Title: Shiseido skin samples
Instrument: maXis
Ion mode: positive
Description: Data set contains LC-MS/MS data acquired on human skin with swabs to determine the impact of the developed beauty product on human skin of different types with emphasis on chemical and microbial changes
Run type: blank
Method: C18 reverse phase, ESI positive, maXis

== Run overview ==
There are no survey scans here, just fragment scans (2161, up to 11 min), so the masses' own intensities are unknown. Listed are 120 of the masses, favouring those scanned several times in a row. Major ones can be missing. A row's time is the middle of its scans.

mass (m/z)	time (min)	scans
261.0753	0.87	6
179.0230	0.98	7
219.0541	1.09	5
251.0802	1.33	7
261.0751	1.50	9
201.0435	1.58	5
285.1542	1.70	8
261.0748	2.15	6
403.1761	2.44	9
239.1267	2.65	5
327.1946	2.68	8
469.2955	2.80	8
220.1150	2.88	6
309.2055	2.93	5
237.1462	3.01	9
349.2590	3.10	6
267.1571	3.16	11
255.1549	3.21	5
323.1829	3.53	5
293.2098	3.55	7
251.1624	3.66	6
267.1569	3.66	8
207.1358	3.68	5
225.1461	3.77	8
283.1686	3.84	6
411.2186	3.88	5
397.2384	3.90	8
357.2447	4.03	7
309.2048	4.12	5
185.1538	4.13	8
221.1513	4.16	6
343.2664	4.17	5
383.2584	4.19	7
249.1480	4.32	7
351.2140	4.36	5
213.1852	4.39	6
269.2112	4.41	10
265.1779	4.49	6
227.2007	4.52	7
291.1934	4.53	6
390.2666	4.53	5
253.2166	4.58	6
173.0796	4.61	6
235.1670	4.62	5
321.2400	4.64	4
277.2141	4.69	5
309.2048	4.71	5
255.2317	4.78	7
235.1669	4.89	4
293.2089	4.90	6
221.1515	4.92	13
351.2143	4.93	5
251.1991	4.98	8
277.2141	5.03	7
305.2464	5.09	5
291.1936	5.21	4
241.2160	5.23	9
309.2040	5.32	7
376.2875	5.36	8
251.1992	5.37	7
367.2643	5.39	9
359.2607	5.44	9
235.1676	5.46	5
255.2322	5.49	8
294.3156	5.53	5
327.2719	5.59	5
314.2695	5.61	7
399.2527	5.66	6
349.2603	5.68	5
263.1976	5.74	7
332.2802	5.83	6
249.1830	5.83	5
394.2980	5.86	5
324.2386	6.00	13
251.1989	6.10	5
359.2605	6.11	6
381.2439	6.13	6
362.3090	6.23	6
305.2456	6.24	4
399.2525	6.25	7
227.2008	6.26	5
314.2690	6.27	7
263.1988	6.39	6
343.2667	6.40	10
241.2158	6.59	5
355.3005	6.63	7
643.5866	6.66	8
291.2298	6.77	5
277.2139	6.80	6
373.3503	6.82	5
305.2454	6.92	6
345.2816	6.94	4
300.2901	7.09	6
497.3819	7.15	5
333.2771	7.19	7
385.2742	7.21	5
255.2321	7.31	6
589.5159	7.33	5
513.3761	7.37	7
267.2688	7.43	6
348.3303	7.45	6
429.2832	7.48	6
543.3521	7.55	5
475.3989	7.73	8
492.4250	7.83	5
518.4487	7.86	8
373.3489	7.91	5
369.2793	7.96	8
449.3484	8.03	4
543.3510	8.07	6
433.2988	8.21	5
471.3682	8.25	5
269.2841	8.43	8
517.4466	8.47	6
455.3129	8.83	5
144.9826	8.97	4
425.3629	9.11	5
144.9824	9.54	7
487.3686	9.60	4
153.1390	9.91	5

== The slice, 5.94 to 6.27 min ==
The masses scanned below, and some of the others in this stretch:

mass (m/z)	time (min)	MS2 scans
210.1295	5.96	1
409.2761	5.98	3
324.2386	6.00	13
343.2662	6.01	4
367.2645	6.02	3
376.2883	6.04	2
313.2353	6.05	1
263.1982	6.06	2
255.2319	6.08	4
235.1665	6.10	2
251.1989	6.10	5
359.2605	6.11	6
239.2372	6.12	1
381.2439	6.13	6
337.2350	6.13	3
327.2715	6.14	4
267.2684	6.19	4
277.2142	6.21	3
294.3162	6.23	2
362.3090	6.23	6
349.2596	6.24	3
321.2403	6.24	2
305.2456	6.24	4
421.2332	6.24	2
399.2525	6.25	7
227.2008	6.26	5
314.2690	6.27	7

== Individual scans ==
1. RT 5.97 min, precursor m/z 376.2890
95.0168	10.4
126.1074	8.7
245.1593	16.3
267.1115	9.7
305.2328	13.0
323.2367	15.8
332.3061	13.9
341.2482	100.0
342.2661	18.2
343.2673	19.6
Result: Formula candidates: C20H42NO3S+, score 0.37; C23H38NO3+, score 0.08. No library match.

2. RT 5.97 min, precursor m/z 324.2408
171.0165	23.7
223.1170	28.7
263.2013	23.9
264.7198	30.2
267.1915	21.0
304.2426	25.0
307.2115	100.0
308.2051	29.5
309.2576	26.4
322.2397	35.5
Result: Formula: undetermined. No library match.

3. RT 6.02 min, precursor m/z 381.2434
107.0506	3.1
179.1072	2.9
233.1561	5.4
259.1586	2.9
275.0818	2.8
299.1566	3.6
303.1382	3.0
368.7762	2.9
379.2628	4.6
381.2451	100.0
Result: Tentative composition C23H34NaO3+. Another ion of the same compound would help confirm this.

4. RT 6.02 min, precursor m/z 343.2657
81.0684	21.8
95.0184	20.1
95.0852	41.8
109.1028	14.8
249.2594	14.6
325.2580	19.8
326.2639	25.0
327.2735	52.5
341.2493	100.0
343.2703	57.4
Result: Precursor loses H2O to 325.2580. Small ions: 109.1028 C8H13+. Formula candidates: C20H39O2S+, score 0.09. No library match.

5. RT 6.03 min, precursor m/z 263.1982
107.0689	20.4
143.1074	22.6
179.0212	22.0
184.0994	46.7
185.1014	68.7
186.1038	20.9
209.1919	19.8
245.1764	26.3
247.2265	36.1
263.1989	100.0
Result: Small ions: 107.0689 C4H11O3+. Formula: undetermined. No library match.

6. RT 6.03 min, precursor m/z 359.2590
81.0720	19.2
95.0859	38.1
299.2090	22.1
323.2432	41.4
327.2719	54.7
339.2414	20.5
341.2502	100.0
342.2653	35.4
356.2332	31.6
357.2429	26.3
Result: Tentative composition C23H35O3+. Much of the strong signal is not assigned to this ion.

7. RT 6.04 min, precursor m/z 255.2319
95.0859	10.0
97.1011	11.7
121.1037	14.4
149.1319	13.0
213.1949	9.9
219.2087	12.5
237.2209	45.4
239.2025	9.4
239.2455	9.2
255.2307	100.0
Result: The ion is C16H31O2+.

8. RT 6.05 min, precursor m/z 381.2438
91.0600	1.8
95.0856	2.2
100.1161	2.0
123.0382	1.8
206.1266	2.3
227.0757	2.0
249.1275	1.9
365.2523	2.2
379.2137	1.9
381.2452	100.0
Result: Tentative composition C23H34NaO3+. Another ion of the same compound would help confirm this.

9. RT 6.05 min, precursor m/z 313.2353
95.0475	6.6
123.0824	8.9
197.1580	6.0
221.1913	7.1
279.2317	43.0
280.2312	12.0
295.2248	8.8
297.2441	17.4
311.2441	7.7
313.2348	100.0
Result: Precursor loses H2O to 295.2248. Formula candidates: C18H33O4+, score 0.77. If right, neutral C18H32O4, [M+H]+. Under C18H33O4+: assigned product ions: 295.2248 C18H31O3+, 221.1913 C15H25O+, 123.0824 C8H11O+, 95.0475 C6H7O+. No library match.

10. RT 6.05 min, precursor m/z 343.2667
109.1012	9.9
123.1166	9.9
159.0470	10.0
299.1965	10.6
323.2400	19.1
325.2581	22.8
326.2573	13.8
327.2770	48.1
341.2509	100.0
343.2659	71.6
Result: Precursor loses H2O to 325.2581. Formula: undetermined. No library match.

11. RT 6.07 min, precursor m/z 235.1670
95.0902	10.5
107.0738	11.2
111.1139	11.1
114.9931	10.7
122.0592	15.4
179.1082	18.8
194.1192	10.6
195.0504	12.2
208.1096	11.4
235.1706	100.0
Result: Tentative composition C15H23O2+. This scan alone may not settle the call.

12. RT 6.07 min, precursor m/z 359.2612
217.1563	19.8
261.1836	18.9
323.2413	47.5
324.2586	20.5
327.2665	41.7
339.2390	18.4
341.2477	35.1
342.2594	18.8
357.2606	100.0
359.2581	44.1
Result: Tentative composition C23H35O3+. This scan alone may not settle the call.

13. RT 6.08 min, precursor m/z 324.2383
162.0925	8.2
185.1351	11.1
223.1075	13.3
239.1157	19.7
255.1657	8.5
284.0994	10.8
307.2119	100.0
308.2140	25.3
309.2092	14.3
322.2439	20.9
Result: Precursor loses NH3 to 307.2119. Formula candidates: C15H34NO6+, score 0.26; C19H34NOS+, score 0.15. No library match.

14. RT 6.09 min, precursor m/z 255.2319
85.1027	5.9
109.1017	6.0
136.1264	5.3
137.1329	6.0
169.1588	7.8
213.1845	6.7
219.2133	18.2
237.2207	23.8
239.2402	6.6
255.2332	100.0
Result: The ion is C16H31O2+.

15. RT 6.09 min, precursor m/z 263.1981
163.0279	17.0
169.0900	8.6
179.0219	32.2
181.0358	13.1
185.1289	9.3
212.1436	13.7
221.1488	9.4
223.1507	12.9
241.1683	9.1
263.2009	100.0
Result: Formula: undetermined. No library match.

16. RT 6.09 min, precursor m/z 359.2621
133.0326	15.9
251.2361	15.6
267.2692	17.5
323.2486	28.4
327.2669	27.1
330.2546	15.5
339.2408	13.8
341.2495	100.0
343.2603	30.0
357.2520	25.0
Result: Tentative composition C23H35O3+. This scan alone may not settle the call.

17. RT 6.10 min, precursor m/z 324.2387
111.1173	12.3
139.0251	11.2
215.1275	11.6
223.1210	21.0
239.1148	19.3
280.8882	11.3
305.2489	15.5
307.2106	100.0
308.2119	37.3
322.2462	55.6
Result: Precursor loses NH3 to 307.2106. Small ions: 111.1173 C8H15+. Formula: undetermined. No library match.

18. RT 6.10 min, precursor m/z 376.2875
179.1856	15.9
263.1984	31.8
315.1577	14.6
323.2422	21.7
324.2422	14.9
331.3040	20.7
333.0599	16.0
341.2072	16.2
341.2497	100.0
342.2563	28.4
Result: Precursor loses H2O + NH3 to 341.2497. Formula candidates: C23H38NO3+, score 0.21. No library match.

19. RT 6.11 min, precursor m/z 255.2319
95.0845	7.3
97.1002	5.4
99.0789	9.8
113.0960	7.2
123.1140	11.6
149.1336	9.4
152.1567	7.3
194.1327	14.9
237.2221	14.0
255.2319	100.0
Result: Likely formula C16H30O2 ([M+H]+, ion C16H31O2+).

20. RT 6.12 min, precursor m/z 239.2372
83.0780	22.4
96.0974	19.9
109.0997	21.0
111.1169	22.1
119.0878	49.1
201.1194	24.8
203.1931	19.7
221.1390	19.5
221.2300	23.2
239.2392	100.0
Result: Tentative composition C16H31O+. Much of the strong signal is not assigned to this ion.

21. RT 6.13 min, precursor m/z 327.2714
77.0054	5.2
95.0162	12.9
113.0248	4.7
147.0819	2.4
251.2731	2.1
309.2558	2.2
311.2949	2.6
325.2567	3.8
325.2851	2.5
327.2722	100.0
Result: Small ions: 113.0248 C5H5O3+. Formula: undetermined. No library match.

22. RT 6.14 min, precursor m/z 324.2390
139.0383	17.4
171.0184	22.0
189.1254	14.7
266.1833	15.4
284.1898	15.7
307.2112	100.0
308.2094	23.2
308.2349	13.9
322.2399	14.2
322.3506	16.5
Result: Precursor loses NH3 to 307.2112. Formula candidates: C15H34NO6+, score 0.66. If right, neutral C15H30O6, [M+NH4]+. Under C15H34NO6+: assigned ions: 308.2094 C14H30NO6+, 307.2112 C15H31O6+, 139.0383 C7H7O3+. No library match.

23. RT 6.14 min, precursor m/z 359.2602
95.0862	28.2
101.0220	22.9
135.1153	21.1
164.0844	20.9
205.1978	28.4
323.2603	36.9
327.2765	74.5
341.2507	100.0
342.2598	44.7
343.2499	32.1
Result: Tentative composition C23H35O3+. This scan alone may not settle the call. Much of the strong signal is not assigned to this ion.

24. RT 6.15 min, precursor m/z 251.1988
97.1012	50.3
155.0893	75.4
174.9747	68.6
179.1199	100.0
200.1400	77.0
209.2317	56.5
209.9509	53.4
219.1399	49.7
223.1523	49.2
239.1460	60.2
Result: Small ions: 97.1012 C7H13+. Formula: undetermined. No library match.

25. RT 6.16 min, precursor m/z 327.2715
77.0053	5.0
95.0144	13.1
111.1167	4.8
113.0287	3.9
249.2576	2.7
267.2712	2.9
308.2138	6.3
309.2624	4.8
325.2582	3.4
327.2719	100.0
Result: Precursor loses H2O to 309.2624. Small ions: 111.1167 C8H15+. Formula: undetermined. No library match.

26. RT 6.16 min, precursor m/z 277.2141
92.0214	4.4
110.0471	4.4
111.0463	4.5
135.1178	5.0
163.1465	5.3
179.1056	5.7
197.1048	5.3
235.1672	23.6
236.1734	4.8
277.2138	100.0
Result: Tentative composition C18H29O2+. This scan alone may not settle the call.

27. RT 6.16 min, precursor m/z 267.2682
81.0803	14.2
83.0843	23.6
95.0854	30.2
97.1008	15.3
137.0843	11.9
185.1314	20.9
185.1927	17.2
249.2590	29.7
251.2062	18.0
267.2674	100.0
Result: The ion is C18H35O+.

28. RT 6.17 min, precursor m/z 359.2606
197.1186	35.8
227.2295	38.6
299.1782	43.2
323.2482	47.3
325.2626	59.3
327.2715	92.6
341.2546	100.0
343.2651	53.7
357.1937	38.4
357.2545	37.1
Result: Tentative composition C23H35O3+. This scan alone may not settle the call. Much of the strong signal is not assigned to this ion.

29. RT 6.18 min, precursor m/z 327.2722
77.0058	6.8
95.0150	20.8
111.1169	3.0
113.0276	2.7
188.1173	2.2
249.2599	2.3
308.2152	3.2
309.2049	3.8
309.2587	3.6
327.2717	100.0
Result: Small ions: 111.1169 C8H15+. Formula: undetermined. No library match.

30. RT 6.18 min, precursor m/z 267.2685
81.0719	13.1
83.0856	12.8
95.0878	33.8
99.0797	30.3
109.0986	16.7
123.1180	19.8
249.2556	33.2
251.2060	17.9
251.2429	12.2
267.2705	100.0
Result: The ion is C18H35O+.

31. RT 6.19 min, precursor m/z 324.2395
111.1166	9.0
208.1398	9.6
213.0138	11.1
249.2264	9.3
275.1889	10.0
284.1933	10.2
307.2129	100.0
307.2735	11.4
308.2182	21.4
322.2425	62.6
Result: Precursor loses NH3 to 307.2129. Small ions: 111.1166 C8H15+. Formula: undetermined. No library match.

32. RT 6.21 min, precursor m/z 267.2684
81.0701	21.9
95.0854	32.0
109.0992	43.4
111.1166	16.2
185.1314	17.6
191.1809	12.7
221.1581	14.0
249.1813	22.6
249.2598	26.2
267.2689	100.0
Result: The ion is C18H35O+.

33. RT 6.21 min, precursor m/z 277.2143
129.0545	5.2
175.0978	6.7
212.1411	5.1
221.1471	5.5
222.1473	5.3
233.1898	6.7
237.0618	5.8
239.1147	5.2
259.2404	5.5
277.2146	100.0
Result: Tentative composition C18H29O2+. This scan alone may not settle the call.

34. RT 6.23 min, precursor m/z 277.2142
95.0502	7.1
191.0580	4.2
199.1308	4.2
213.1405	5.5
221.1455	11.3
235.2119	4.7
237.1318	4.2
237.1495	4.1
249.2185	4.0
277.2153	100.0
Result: Tentative composition C18H29O2+. This scan alone may not settle the call.

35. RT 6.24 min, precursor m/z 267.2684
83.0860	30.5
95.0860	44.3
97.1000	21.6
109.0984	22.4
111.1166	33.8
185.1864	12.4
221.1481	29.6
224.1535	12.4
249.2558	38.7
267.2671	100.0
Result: The ion is C18H35O+.

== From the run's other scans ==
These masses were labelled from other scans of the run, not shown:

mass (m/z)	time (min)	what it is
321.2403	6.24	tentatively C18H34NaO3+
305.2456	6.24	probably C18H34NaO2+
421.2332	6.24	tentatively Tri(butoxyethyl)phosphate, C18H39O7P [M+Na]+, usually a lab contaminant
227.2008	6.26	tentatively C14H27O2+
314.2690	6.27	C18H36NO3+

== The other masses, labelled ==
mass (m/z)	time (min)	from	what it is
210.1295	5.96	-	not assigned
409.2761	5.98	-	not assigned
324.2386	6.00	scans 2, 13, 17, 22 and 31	not assigned
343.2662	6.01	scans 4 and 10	not assigned
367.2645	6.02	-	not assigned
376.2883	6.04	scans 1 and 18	not assigned
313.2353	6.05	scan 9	not assigned
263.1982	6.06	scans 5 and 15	not assigned
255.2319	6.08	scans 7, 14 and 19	probably C16H30O2 [M+H]+
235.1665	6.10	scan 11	tentatively C15H23O2+
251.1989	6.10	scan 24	not assigned
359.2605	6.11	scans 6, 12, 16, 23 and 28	tentatively C23H35O3+ (the spectrum may be mixed)
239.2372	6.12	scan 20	tentatively C16H31O+ (the spectrum may be mixed)
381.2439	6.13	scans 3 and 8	tentatively C23H34NaO3+
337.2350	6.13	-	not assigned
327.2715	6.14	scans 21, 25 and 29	not assigned
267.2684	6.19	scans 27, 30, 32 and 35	probably C18H35O+
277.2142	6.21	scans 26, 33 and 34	tentatively C18H29O2+
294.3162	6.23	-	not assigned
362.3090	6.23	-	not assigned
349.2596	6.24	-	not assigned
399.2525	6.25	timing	probably [M+H]+ of the molecule that gives 421.2332 (tentatively Tri(butoxyethyl)phosphate), usually a lab contaminant

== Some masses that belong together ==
- At 6.24 min, 2 masses probably come from one molecule, tentatively Tri(butoxyethyl)phosphate (C18H39O7P), usually a lab contaminant: 421.2332 [M+Na]+ and 399.2525 [M+H]+.